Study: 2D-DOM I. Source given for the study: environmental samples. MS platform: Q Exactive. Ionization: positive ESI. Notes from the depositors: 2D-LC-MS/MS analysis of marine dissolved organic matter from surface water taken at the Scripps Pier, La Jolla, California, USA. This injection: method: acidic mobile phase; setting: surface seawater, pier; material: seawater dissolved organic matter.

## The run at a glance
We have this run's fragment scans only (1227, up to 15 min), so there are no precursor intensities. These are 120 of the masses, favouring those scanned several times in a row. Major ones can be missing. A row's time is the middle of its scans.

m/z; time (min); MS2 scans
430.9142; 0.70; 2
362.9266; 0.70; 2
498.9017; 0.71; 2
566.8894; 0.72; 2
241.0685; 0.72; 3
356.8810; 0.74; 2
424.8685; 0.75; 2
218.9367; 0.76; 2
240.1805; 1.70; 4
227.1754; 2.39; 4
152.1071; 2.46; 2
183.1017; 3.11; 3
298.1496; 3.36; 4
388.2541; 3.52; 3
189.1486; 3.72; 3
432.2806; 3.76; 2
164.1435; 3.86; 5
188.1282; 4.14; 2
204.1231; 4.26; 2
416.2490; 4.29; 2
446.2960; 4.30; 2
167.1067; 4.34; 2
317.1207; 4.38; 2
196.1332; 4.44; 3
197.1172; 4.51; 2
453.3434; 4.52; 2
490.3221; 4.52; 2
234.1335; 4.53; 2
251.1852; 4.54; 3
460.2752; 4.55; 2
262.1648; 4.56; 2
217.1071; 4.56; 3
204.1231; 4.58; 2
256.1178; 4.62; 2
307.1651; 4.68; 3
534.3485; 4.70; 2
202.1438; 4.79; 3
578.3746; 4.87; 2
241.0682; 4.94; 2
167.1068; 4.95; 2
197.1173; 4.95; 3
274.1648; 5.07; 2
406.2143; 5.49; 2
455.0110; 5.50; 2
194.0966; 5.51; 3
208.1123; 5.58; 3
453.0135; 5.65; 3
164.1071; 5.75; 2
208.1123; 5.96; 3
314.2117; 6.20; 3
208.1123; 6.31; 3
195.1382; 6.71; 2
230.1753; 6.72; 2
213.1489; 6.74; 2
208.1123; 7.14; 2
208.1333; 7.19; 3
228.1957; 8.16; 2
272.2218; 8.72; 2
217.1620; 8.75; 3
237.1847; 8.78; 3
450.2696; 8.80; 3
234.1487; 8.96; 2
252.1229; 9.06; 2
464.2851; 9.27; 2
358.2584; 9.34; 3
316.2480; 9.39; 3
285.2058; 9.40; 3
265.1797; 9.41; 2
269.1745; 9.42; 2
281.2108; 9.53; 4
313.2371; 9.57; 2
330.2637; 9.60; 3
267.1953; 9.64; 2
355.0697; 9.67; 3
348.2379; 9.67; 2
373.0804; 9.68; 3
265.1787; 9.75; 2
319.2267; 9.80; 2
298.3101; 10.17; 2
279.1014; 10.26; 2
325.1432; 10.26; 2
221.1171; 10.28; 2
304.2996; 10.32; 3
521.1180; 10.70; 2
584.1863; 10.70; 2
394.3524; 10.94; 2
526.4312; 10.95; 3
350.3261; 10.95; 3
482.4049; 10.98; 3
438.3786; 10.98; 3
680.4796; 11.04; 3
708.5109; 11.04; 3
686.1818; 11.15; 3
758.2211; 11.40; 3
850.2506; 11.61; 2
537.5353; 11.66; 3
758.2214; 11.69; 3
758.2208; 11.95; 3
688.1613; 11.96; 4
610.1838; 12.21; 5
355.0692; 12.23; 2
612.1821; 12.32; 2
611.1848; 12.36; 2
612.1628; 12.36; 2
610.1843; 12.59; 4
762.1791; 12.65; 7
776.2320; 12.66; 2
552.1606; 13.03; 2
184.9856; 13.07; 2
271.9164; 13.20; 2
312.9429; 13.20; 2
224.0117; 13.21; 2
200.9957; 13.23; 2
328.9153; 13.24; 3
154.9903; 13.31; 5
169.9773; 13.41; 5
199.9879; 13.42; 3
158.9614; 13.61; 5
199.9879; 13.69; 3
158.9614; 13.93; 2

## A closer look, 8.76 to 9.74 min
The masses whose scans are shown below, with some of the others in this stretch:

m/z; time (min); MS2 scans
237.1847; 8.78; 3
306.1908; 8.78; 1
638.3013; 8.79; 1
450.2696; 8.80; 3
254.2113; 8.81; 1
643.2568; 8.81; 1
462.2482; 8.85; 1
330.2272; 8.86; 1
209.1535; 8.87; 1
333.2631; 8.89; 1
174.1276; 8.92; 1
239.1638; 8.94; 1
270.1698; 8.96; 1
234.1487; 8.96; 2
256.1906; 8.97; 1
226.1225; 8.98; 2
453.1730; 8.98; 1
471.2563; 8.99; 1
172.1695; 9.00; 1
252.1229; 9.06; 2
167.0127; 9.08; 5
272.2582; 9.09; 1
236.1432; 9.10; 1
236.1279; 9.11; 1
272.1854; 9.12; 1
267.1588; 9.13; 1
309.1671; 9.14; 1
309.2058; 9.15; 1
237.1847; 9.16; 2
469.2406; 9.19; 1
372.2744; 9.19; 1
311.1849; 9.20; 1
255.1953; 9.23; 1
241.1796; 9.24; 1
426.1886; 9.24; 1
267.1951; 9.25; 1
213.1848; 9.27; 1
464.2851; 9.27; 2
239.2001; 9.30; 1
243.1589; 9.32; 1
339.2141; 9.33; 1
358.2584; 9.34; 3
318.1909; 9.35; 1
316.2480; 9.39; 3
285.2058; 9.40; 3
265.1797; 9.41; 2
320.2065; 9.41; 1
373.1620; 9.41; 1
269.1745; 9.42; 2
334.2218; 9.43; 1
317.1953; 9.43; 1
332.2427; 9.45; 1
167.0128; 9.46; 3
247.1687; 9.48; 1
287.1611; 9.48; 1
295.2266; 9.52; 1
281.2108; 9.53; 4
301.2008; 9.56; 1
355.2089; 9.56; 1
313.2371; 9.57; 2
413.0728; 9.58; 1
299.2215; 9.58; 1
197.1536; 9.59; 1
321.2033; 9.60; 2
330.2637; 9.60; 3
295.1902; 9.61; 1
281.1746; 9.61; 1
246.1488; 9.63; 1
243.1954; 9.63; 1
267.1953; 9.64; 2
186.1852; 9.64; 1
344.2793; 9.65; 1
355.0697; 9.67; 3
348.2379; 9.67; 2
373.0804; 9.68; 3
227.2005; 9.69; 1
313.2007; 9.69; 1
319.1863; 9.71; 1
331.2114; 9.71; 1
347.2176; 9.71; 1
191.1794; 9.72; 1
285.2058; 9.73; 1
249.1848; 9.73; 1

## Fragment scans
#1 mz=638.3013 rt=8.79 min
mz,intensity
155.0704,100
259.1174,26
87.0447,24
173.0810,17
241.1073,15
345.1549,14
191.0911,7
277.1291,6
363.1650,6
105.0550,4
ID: [M+NH4]+ of C28H44O15, probably CC(O)CC(=O)OC(C)CC(=O)OC(C)CC(=O)OC(C)CC(=O)OC(C)CC(=O)OC(C)CC(=O)OC(C)CC(=O)O. Confidence 0.75. Class: Carboxylic acids and derivatives.
Possible structures for C28H44O15 [M+NH4]+ (probability):
- CC(O)CC(=O)OC(C)CC(=O)OC(C)CC(=O)OC(C)CC(=O)OC(C)CC(=O)OC(C)CC(=O)OC(C)CC(=O)O, p=0.75
- other, p=0.25
Assigned peaks:
- 87.0447 = C4H7O2+
- 155.0704 = C8H11O3+
- 173.0810 = C8H13O4+
- 191.0911 = C8H15O5+
- 241.1073 = C12H17O5+
- 259.1174 = C12H19O6+
- 277.1291 = C12H21O7+
- 345.1549 = C16H25O8+
- 363.1650 = C16H27O9+

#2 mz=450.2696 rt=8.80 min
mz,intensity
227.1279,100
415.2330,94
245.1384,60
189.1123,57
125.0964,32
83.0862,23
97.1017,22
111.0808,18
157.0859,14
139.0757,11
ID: Likely formula C21H36O9 ([M+NH4]+, ion C21H40NO9+). A better scan would help confirm this. Confidence 0.92.
Assigned peaks:
- 83.0862 = C6H11+
- 97.1017 = C7H13+
- 111.0808 = C7H11O+
- 125.0964 = C8H13O+
- 139.0757 = C8H11O2+
- 157.0859 = C8H13O3+
- 189.1123 = C9H17O4+
- 227.1279 = C12H19O4+
- 245.1384 = C12H21O5+
- 415.2330 = C21H35O8+ (H2O + NH3 lost)

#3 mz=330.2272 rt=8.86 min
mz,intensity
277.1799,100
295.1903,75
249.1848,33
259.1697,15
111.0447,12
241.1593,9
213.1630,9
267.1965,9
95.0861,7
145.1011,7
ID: Likely formula C17H28O5 ([M+NH4]+, ion C17H32NO5+). Confidence 0.96.
Assigned peaks:
- 95.0861 = C7H11+
- 111.0447 = C6H7O2+
- 145.1011 = C11H13+
- 241.1593 = C17H21O+
- 249.1848 = C16H25O2+
- 259.1697 = C17H23O2+
- 267.1965 = C16H27O3+ (CH5NO2 lost)
- 277.1799 = C17H25O3+ (2 H2O + NH3 lost)
- 295.1903 = C17H27O4+ (H2O + NH3 lost)

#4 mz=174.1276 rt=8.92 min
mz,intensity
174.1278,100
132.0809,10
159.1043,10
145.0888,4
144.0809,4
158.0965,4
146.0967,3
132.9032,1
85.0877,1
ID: Level 3: C12H15N | [M+H]+ | 2,2,4-Trimethyl-1,2-dihydroquinoline or isomer | CC1=CC(C)(C)Nc2ccccc21.
Assigned peaks:
- 132.0809 = C9H10N+ (C3H6 lost)
- 144.0809 = C10H10N+ (C2H6 lost)
- 145.0888 = C10H11N+•
- 158.0965 = C11H12N+ (CH4 lost)
- 159.1043 = C11H13N+•
- 174.1278 = C12H16N+ (precursor)

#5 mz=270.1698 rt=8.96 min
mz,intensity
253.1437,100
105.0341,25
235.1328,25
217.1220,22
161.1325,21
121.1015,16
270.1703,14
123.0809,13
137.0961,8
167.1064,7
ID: Likely formula C14H20O4 ([M+NH4]+, ion C14H24NO4+). Confidence 0.95.
Possible structures for C14H20O4 [M+NH4]+ (probability):
- CC1CCC2CC(=O)OC3OC4(C)CCC1C23O4, p=0.12
- Talaperoxide d, CC1(C)CCC(=O)C2(C)OOC3CC12CCC3=O, p=0.03
- other, p=0.85
Assigned peaks:
- 105.0341 = C7H5O+
- 121.1015 = C9H13+
- 123.0809 = C8H11O+
- 137.0961 = C9H13O+
- 161.1325 = C12H17+
- 167.1064 = C10H15O2+
- 217.1220 = C14H17O2+ (2 H2O + NH3 lost)
- 235.1328 = C14H19O3+ (H2O + NH3 lost)
- 253.1437 = C14H21O4+ (NH3 lost)
- 270.1703 = C14H24NO4+ (precursor)

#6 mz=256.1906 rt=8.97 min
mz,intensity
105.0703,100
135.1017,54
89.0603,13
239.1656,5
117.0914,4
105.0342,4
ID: Composition C14H26NO3+; not identified further. Confidence 1.00. Class: Benzene and substituted derivatives.
Assigned peaks:
- 105.0703 = C8H9+
- 117.0914 = C6H13O2+
- 135.1017 = C6H15O3+
- 239.1656 = C14H23O3+ (NH3 lost)

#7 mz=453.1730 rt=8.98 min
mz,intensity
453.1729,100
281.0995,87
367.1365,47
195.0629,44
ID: [M+Na]+ of C20H30O10; a weak lead is CC1CC(=O)OC(C)CC(=O)OC(C)CC(=O)OC(C)CC(=O)OC(C)CC(=O)O1 or something close to it. Confidence 0.50. Class: Carboxylic acids and derivatives.
Possible structures for C20H30O10 [M+Na]+ (probability):
- CC1CC(=O)OC(C)CC(=O)OC(C)CC(=O)OC(C)CC(=O)OC(C)CC(=O)O1, p=0.32
- CCC1OC(=O)C(CC)OC(=O)C(CC)OC(=O)C(CC)OC(=O)C(CC)OC1=O, p=0.04
- other, p=0.64
Assigned peaks:
- 195.0629 = C8H12NaO4+
- 281.0995 = C12H18NaO6+
- 367.1365 = C16H24NaO8+ (C4H6O2 lost)
- 453.1729 = C20H30NaO10+ (precursor)

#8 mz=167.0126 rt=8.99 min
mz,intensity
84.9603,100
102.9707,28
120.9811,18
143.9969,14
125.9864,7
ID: Likely inorganic or metal-containing ion. Confidence 0.80.

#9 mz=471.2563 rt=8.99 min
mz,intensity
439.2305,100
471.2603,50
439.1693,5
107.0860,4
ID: Tentative composition C22H40NaO9+. Confidence 0.52.
Assigned peaks:
- 439.2305 = C21H36NaO8+ (CH4O lost)
- 471.2603 = C22H40NaO9+ (precursor)

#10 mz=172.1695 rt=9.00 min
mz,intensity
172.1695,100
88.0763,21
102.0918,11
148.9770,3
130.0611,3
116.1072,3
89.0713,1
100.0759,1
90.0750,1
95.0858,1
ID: Likely formula C10H21NO ([M+H]+, ion C10H22NO+). Confidence 0.96.
Possible structures for C10H21NO [M+H]+ (probability):
- Decanamide, CCCCCCCCCC(N)=O, p=0.12
- N,N-Dimethyloctanamide, CCCCCCCC(=O)N(C)C, p=0.07
- other, p=0.81
Assigned peaks:
- 88.0763 = C4H10NO+ (C6H12 lost)
- 95.0858 = C7H11+
- 100.0759 = C5H10NO+ (C5H12 lost)
- 102.0918 = C5H12NO+ (C5H10 lost)
- 116.1072 = C6H14NO+ (C4H8 lost)
- 172.1695 = C10H22NO+ (precursor)

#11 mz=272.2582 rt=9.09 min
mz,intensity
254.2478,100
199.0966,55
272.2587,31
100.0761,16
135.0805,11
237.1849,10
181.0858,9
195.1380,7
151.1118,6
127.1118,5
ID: Likely formula C16H33NO2 ([M+H]+, ion C16H34NO2+). Confidence 0.95.
Assigned peaks:
- 100.0761 = C5H10NO+
- 127.1118 = C8H15O+
- 254.2478 = C16H32NO+ (H2O lost)
- 272.2587 = C16H34NO2+ (precursor)

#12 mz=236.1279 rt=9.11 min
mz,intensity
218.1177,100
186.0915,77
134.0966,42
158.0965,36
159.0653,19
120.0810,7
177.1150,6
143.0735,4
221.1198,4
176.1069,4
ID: Likely formula C13H17NO3 ([M+H]+, ion C13H18NO3+). Confidence 0.97.
Assigned peaks:
- 120.0810 = C8H10N+
- 134.0966 = C9H12N+
- 158.0965 = C11H12N+ (C2H6O3 lost)
- 186.0915 = C12H12NO+
- 218.1177 = C13H16NO2+ (H2O lost)

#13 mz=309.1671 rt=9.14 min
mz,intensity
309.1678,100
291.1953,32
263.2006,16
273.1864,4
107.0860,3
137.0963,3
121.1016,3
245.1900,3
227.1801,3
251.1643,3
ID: Composition C15H26NaO5+; not identified further. This ion alone may not settle the call.

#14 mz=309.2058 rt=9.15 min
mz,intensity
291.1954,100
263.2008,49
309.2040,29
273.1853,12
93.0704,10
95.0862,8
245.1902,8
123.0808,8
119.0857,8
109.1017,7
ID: Composition C18H29O4+; not identified further. Confidence 1.00.
Assigned peaks:
- 93.0704 = C7H9+
- 95.0862 = C7H11+
- 109.1017 = C8H13+
- 119.0857 = C9H11+
- 123.0808 = C8H11O+
- 245.1902 = C17H25O+ (CH2O2 + H2O lost)
- 263.2008 = C17H27O2+ (CH2O2 lost)
- 273.1853 = C18H25O2+ (2 H2O lost)
- 291.1954 = C18H27O3+ (H2O lost)
- 309.2040 = C18H29O4+ (precursor)

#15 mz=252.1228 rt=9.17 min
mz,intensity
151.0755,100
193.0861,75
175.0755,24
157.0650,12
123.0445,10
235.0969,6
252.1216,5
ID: Composition C13H18NO4+; not identified further. Confidence 1.00. Class: Phenol esters.
Assigned peaks:
- 123.0445 = C7H7O2+
- 151.0755 = C9H11O2+
- 157.0650 = C11H9O+
- 175.0755 = C11H11O2+ (C2H7NO2 lost)
- 193.0861 = C11H13O3+ (C2H5NO lost)
- 235.0969 = C13H15O4+ (NH3 lost)
- 252.1216 = C13H18NO4+ (precursor)

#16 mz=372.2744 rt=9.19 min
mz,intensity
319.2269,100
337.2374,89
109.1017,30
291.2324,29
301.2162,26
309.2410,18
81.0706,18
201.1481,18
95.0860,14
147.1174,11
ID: Likely formula C20H34O5 ([M+NH4]+, ion C20H38NO5+). Confidence 0.93.
Assigned peaks:
- 81.0706 = C6H9+
- 95.0860 = C7H11+
- 109.1017 = C8H13+
- 147.1174 = C11H15+
- 201.1481 = C11H21O3+
- 291.2324 = C19H31O2+
- 301.2162 = C20H29O2+
- 319.2269 = C20H31O3+ (2 H2O + NH3 lost)
- 337.2374 = C20H33O4+ (H2O + NH3 lost)

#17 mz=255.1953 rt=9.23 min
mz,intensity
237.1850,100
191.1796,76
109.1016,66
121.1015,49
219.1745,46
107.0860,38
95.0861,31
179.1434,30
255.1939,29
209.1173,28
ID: Composition C15H27O3+; not identified further. Confidence 1.00.
Assigned peaks:
- 95.0861 = C7H11+
- 107.0860 = C8H11+
- 109.1016 = C8H13+
- 121.1015 = C9H13+
- 179.1434 = C12H19O+ (C3H8O2 lost)
- 191.1796 = C14H23+ (CH2O2 + H2O lost)
- 219.1745 = C15H23O+ (2 H2O lost)
- 237.1850 = C15H25O2+ (H2O lost)
- 255.1939 = C15H27O3+ (precursor)

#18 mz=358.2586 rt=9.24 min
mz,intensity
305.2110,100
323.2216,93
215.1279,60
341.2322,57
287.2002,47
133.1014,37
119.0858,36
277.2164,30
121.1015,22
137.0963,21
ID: Composition C19H36NO5+; not identified further. Confidence 1.00.
Assigned peaks:
- 119.0858 = C9H11+
- 121.1015 = C9H13+
- 133.1014 = C10H13+
- 137.0963 = C9H13O+
- 215.1279 = C11H19O4+
- 277.2164 = C18H29O2+
- 305.2110 = C19H29O3+ (2 H2O + NH3 lost)
- 323.2216 = C19H31O4+ (H2O + NH3 lost)
- 341.2322 = C19H33O5+ (NH3 lost)

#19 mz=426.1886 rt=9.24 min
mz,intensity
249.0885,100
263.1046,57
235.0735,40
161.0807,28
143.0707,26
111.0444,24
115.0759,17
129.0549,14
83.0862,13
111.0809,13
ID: Tentative composition C22H29NNaO6+. Confidence 0.60.
Assigned peaks:
- 83.0862 = C6H11+
- 111.0444 = C6H7O2+
- 111.0809 = C7H11O+
- 115.0759 = C6H11O2+
- 129.0549 = C6H9O3+
- 143.0707 = C7H11O3+
- 161.0807 = C7H13O4+
- 235.0735 = C14H12NaO2+
- 249.0885 = C15H14NaO2+
- 263.1046 = C16H16NaO2+

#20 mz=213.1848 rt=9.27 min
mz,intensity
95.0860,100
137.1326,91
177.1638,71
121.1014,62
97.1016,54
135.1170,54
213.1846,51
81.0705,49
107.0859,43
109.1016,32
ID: Likely formula C13H24O2 ([M+H]+, ion C13H25O2+). Confidence 0.90.
Assigned peaks:
- 81.0705 = C6H9+
- 95.0860 = C7H11+
- 97.1016 = C7H13+
- 107.0859 = C8H11+
- 109.1016 = C8H13+
- 135.1170 = C10H15+
- 137.1326 = C10H17+ (C3H8O2 lost)
- 177.1638 = C13H21+ (2 H2O lost)
- 213.1846 = C13H25O2+ (precursor)

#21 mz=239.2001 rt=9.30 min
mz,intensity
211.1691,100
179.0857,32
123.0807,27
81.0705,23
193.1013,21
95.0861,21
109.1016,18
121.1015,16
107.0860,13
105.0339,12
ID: Likely formula C15H26O2 ([M+H]+, ion C15H27O2+). Confidence 0.90.
Possible structures for C15H26O2 [M+H]+ (probability):
- Geranyl 3-methylbutanoate, CC(C)=CCCC(C)=CCOC(=O)CC(C)C, p=0.22
- [(2E)-3,7-dimethylocta-2,6-dienyl] 2-methylbutanoate, CCC(C)C(=O)OCC=C(C)CCC=C(C)C, p=0.03
- other, p=0.75
Assigned peaks:
- 81.0705 = C6H9+
- 95.0861 = C7H11+
- 107.0860 = C8H11+
- 109.1016 = C8H13+
- 121.1015 = C9H13+
- 123.0807 = C8H11O+
- 211.1691 = C13H23O2+ (C2H4 lost)

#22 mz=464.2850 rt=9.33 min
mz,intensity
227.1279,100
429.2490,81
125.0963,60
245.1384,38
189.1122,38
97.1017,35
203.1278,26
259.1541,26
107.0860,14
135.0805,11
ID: Likely formula C22H38O9 ([M+NH4]+, ion C22H42NO9+). Confidence 1.00.
Possible structures for C22H38O9 [M+NH4]+ (probability):
- COC(=O)CCCCCCCC(=O)OCC(O)COC(=O)CCCCCCCC(=O)O (in silico), p=0.05
- COC(=O)CCCCCCCC(=O)OC(CO)COC(=O)CCCCCCCC(=O)O (in silico), p=0.04
- COC(=O)CCCCCCCC(=O)OCC(CO)OC(=O)CCCCCCCC(=O)O (in silico), p=0.04
- other, p=0.87
Assigned peaks:
- 97.1017 = C7H13+
- 107.0860 = C8H11+
- 125.0963 = C8H13O+
- 135.0805 = C9H11O+
- 189.1122 = C9H17O4+
- 203.1278 = C10H19O4+
- 227.1279 = C12H19O4+
- 245.1384 = C12H21O5+
- 259.1541 = C13H23O5+
- 429.2490 = C22H37O8+ (H2O + NH3 lost)

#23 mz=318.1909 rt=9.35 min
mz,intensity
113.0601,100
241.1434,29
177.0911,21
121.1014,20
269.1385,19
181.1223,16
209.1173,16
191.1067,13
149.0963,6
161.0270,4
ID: Likely formula C15H24O6 ([M+NH4]+, ion C15H28NO6+). Confidence 0.91.
Possible structures for C15H24O6 [M+NH4]+ (probability):
- 2-[2-(2-prop-2-enoyloxypropoxy)propoxy]propyl prop-2-enoate, C=CC(=O)OCC(C)OCC(C)OCC(C)OC(=O)C=C, p=0.07
- C=C(C)C(=O)OCCOCCCOCCOC(=O)C(=C)C, p=0.04
- other, p=0.89
Assigned peaks:
- 113.0601 = C6H9O2+
- 121.1014 = C9H13+
- 149.0963 = C10H13O+
- 181.1223 = C11H17O2+
- 191.1067 = C12H15O2+
- 209.1173 = C12H17O3+
- 241.1434 = C13H21O4+ (C2H7NO2 lost)
- 269.1385 = C14H21O5+

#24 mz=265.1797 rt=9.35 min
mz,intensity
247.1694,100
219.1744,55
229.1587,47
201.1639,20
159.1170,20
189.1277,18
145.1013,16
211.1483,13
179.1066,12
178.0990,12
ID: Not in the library, but it fragments like Damsin (C=C1C(=O)OC2C1CCC(C)C1CCC(=O)C12C) offset by +16.0313 = +CH4. Ion C16H25O3+, neutral C16H24O3. The scaffold is a hypothesis.
Assigned peaks:
- 145.1013 = C11H13+
- 159.1170 = C12H15+
- 189.1277 = C13H17O+ (C3H8O2 lost)
- 201.1639 = C15H21+ (CH2O2 + H2O lost)
- 211.1483 = C16H19+ (3 H2O lost)
- 219.1744 = C15H23O+ (CH2O2 lost)
- 229.1587 = C16H21O+ (2 H2O lost)
- 247.1694 = C16H23O2+ (H2O lost)

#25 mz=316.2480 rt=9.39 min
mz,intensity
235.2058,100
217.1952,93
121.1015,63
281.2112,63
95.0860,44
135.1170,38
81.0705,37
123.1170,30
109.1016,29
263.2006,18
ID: Likely formula C17H30O4 ([M+NH4]+, ion C17H34NO4+). Confidence 0.94.
Assigned peaks:
- 81.0705 = C6H9+
- 95.0860 = C7H11+
- 109.1016 = C8H13+
- 121.1015 = C9H13+
- 123.1170 = C9H15+
- 135.1170 = C10H15+
- 217.1952 = C16H25+
- 235.2058 = C16H27O+
- 263.2006 = C17H27O2+ (2 H2O + NH3 lost)
- 281.2112 = C17H29O3+ (H2O + NH3 lost)

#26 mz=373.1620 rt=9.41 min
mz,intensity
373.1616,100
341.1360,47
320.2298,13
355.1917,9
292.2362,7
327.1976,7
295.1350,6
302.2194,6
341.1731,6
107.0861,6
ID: Composition C19H26NaO6+; not identified further.

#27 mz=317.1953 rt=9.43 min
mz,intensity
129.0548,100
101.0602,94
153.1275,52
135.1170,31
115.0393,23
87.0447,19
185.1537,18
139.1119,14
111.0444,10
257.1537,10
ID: Likely formula C16H28O6 ([M+H]+, ion C16H29O6+). Confidence 0.98.
Assigned peaks:
- 87.0447 = C4H7O2+
- 101.0602 = C5H9O2+
- 111.0444 = C6H7O2+
- 115.0393 = C5H7O3+
- 129.0548 = C6H9O3+
- 135.1170 = C10H15+
- 139.1119 = C9H15O+
- 153.1275 = C10H17O+
- 185.1537 = C11H21O2+

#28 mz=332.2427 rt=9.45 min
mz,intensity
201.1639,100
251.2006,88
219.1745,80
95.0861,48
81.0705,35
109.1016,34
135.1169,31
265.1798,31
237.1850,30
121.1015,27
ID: Composition C17H34NO5+; not identified further. Confidence 1.00.
Assigned peaks:
- 81.0705 = C6H9+
- 95.0861 = C7H11+
- 109.1016 = C8H13+
- 121.1015 = C9H13+
- 135.1169 = C10H15+
- 201.1639 = C15H21+
- 219.1745 = C15H23O+
- 237.1850 = C15H25O2+
- 251.2006 = C16H27O2+
- 265.1798 = C16H25O3+

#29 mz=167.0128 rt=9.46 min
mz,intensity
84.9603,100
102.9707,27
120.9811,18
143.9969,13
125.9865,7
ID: Likely inorganic or metal-containing ion. Confidence 0.80.

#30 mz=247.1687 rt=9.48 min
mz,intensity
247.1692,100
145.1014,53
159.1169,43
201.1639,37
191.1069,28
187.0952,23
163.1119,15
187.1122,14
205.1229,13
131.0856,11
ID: Composition C16H23O2+; not identified further. Confidence 1.00.
Assigned peaks:
- 131.0856 = C10H11+
- 145.1014 = C11H13+
- 159.1169 = C12H15+ (C4H8O2 lost)
- 163.1119 = C11H15O+ (C5H8O lost)
- 187.1122 = C13H15O+ (C3H8O lost)
- 191.1069 = C12H15O2+ (C4H8 lost)
- 201.1639 = C15H21+ (CH2O2 lost)
- 205.1229 = C13H17O2+ (C3H6 lost)
- 247.1692 = C16H23O2+ (precursor)

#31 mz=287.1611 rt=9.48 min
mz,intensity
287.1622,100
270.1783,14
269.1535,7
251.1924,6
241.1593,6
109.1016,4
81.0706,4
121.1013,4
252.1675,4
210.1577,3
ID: Tentative composition C16H24NaO3+. This ion alone may not settle the call.

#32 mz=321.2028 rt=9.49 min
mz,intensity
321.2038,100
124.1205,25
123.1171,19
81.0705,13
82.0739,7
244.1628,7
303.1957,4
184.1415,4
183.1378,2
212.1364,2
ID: Tentative composition C17H30NaO4+. This ion alone may not settle the call.

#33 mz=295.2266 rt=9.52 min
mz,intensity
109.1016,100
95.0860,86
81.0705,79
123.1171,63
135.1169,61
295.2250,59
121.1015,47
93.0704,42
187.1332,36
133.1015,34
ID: Tentative: FA 18:3;O (C18H30O3, [M+H]+). Compound class: fatty acid.
Assigned peaks:
- 81.0705 = C6H9+
- 93.0704 = C7H9+
- 95.0860 = C7H11+
- 109.1016 = C8H13+
- 121.1015 = C9H13+
- 123.1171 = C9H15+
- 133.1015 = C10H13+
- 135.1169 = C10H15+
- 295.2250 = C18H31O3+ (precursor)

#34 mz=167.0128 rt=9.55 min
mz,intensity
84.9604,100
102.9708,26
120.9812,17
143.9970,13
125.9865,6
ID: Likely inorganic or metal-containing ion. Confidence 0.80.

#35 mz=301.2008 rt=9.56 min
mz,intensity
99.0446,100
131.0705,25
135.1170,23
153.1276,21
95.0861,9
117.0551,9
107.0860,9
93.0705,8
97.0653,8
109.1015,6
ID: Likely formula C16H28O5 ([M+H]+, ion C16H29O5+). Confidence 0.70.
Assigned peaks:
- 93.0705 = C7H9+
- 95.0861 = C7H11+
- 97.0653 = C6H9O+
- 99.0446 = C5H7O2+
- 107.0860 = C8H11+
- 109.1015 = C8H13+
- 117.0551 = C5H9O3+
- 131.0705 = C6H11O3+
- 135.1170 = C10H15+
- 153.1276 = C10H17O+

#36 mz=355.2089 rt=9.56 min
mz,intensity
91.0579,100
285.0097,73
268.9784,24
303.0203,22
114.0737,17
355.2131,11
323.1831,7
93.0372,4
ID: Likely siloxane background ion. Confidence 0.95.

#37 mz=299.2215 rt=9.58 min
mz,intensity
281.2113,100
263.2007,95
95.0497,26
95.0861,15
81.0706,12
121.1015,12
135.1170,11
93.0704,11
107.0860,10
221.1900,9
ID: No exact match. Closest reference: FA 18:2;O3 ([M+H-H2O]+ 311.2217), shifted by -12.0000 (-C). Ion formula C17H31O4+. The scaffold is a hypothesis.
Assigned peaks:
- 81.0706 = C6H9+
- 93.0704 = C7H9+
- 95.0497 = C6H7O+
- 95.0861 = C7H11+
- 107.0860 = C8H11+
- 121.1015 = C9H13+
- 135.1170 = C10H15+
- 263.2007 = C17H27O2+ (2 H2O lost)
- 281.2113 = C17H29O3+ (H2O lost)

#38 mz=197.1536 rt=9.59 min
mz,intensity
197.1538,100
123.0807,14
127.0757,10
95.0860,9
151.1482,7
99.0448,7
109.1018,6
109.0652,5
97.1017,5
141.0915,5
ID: Composition C12H21O2+; not identified further. Confidence 1.00.
Assigned peaks:
- 95.0860 = C7H11+
- 97.1017 = C7H13+
- 99.0448 = C5H7O2+ (C7H14 lost)
- 109.0652 = C7H9O+ (C5H12O lost)
- 109.1018 = C8H13+ (C4H8O2 lost)
- 123.0807 = C8H11O+ (C4H10O lost)
- 127.0757 = C7H11O2+ (C5H10 lost)
- 141.0915 = C8H13O2+ (C4H8 lost)
- 151.1482 = C11H19+ (CH2O2 lost)
- 197.1538 = C12H21O2+ (precursor)

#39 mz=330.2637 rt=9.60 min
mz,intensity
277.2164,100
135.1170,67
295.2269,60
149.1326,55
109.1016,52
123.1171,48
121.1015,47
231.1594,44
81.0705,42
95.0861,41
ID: Composition C18H36NO4+; not identified further. Confidence 1.00.
Assigned peaks:
- 81.0705 = C6H9+
- 95.0861 = C7H11+
- 109.1016 = C8H13+
- 121.1015 = C9H13+
- 123.1171 = C9H15+
- 135.1170 = C10H15+
- 149.1326 = C11H17+
- 231.1594 = C12H23O4+ (C6H13N lost)
- 277.2164 = C18H29O2+ (2 H2O + NH3 lost)
- 295.2269 = C18H31O3+ (H2O + NH3 lost)

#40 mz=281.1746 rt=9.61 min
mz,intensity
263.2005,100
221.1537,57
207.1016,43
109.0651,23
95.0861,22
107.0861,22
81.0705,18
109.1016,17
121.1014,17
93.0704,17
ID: Composition C16H25O4+; not identified further. Confidence 1.00.
Assigned peaks:
- 81.0705 = C6H9+
- 93.0704 = C7H9+
- 95.0861 = C7H11+
- 107.0861 = C8H11+
- 109.0651 = C7H9O+
- 109.1016 = C8H13+
- 121.1014 = C9H13+
- 207.1016 = C12H15O3+ (C4H10O lost)
- 221.1537 = C14H21O2+ (C2H4O2 lost)

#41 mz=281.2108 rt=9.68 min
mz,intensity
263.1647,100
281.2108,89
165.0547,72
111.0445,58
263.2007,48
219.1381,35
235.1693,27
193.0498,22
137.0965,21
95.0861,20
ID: Tentative composition C17H29O3+. Confidence 0.90.
Possible structures for C17H28O3 [M+H]+ (probability):
- 10,11-Epoxy-7-ethyl-3,11-dimethyl-2,6-tridecadienoate, CCC(=CCCC(C)=CC(=O)O)CCC1OC1(C)CC, p=0.18
- 3-Methyl-5-propyl-2-furannonanoic acid, CCCc1cc(C)c(CCCCCCCCC(=O)O)o1, p=0.04
- 3-dodec-11-enylidene-5-hydroxyoxan-2-one, C=CCCCCCCCCCC=C1CC(O)COC1=O, p=0.03
- other, p=0.75
Assigned peaks:
- 95.0861 = C7H11+
- 111.0445 = C6H7O2+
- 137.0965 = C9H13O+
- 219.1381 = C14H19O2+
- 235.1693 = C15H23O2+ (C2H6O lost)
- 263.2007 = C17H27O2+ (H2O lost)
- 281.2108 = C17H29O3+ (precursor)

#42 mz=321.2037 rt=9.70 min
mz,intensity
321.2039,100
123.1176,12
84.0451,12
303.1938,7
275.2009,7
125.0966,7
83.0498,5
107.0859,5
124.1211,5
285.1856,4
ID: Tentative composition C17H30NaO4+. This ion alone may not settle the call. Confidence 0.85.
Assigned peaks:
- 83.0498 = C5H7O+
- 107.0859 = C8H11+
- 123.1176 = C9H15+
- 125.0966 = C8H13O+
- 303.1938 = C17H28NaO3+ (H2O lost)
- 321.2039 = C17H30NaO4+ (precursor)

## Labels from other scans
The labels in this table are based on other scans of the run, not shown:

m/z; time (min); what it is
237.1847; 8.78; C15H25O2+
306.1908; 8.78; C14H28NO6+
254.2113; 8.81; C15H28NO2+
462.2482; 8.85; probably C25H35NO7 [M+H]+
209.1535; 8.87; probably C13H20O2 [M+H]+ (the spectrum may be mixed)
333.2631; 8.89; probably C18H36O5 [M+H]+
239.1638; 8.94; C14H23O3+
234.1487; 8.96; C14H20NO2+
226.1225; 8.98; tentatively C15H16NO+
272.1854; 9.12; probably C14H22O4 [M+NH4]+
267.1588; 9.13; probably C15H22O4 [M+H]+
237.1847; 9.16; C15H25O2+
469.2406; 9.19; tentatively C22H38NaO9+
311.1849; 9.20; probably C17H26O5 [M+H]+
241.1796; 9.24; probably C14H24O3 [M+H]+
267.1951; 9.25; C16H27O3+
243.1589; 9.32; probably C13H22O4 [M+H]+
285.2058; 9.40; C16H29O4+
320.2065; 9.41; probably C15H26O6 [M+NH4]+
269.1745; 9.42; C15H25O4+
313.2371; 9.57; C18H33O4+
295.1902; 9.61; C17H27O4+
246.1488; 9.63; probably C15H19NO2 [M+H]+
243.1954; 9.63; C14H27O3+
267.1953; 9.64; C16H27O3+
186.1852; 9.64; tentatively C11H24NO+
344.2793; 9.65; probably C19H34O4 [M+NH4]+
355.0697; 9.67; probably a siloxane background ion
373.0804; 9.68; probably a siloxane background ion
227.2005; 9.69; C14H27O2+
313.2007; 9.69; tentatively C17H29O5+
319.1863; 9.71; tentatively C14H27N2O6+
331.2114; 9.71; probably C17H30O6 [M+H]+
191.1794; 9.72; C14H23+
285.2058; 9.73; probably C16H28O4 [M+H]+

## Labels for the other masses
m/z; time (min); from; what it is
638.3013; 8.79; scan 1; likely CC(O)CC(=O)OC(C)CC(=O)OC(C)CC(=O)OC(C)CC(=O)OC(C)CC(=O)OC(C)CC(=O)OC(C)CC(=O)O, C28H44O15 [M+NH4]+, usually a lab contaminant
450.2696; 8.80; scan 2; probably C21H36O9 [M+NH4]+
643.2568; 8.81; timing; probably [M+Na]+ of the molecule that gives 638.3013 (C28H44O15), usually a lab contaminant
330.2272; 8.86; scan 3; probably C17H28O5 [M+NH4]+
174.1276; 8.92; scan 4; tentatively 2,2,4-Trimethyl-1,2-dihydroquinoline or an isomer, C12H15N [M+H]+, usually a lab contaminant
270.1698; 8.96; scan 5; probably C14H20O4 [M+NH4]+
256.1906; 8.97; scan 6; C14H26NO3+
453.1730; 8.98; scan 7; tentatively CC1CC(=O)OC(C)CC(=O)OC(C)CC(=O)OC(C)CC(=O)OC(C)CC(=O)O1 or an isomer, C20H30O10 [M+Na]+, usually a lab contaminant
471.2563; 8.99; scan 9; tentatively C22H40NaO9+
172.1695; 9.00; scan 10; probably C10H21NO [M+H]+
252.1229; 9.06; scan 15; C13H18NO4+
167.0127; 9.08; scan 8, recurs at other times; probably an inorganic or metal-containing ion (perhaps background, or a peak's tail)
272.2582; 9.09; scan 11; probably C16H33NO2 [M+H]+
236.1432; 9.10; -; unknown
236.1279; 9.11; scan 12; probably C13H17NO3 [M+H]+
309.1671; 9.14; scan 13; probably C15H26NaO5+
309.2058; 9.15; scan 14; C18H29O4+
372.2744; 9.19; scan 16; probably C20H34O5 [M+NH4]+
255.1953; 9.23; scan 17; C15H27O3+
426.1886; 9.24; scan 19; tentatively C22H29NNaO6+
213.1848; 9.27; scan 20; probably C13H24O2 [M+H]+
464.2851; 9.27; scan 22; probably C22H38O9 [M+NH4]+
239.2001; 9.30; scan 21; probably C15H26O2 [M+H]+
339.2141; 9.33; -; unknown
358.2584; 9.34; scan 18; C19H36NO5+
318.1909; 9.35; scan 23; probably C15H24O6 [M+NH4]+
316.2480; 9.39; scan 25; probably C17H30O4 [M+NH4]+
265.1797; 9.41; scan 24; C16H25O3+
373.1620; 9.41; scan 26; probably C19H26NaO6+
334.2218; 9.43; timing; probably [M+NH4]+ of the molecule that gives 317.1953 (C16H28O6)
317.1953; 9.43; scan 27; probably C16H28O6 [M+H]+
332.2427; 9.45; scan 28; C17H34NO5+
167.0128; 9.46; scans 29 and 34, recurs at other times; probably an inorganic or metal-containing ion (perhaps background, or a peak's tail)
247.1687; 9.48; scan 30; C16H23O2+
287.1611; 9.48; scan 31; tentatively C16H24NaO3+
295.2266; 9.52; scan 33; tentatively FA 18:3;O or an isomer, C18H30O3 [M+H]+
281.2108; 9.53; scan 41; tentatively C17H29O3+
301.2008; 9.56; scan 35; probably C16H28O5 [M+H]+
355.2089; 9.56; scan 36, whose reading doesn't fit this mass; unknown
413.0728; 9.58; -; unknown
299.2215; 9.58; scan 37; C17H31O4+
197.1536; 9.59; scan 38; C12H21O2+
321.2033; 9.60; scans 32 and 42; tentatively C17H30NaO4+
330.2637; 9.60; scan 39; C18H36NO4+
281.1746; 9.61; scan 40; C16H25O4+
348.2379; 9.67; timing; probably [M+NH4]+ of the molecule that gives 331.2114 (C17H30O6)
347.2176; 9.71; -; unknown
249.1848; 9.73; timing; probably [M+H-2H2O]+ of the molecule that gives 285.2058 (C16H28O4)

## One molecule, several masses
- At 8.79 min, 2 masses probably come from one molecule, likely CC(O)CC(=O)OC(C)CC(=O)OC(C)CC(=O)OC(C)CC(=O)OC(C)CC(=O)OC(C)CC(=O)OC(C)CC(=O)O (C28H44O15), usually a lab contaminant: 638.3013 [M+NH4]+ and 643.2568 [M+Na]+.
- At 9.43 min, 2 masses probably come from one molecule, C16H28O6: 317.1953 [M+H]+ and 334.2218 [M+NH4]+.
- At 9.71 min, 2 masses probably come from one molecule, C17H30O6: 331.2114 [M+H]+ and 348.2379 [M+NH4]+.
- At 9.73 min, 2 masses probably come from one molecule, C16H28O4: 285.2058 [M+H]+ and 249.1848 [M+H-2H2O]+.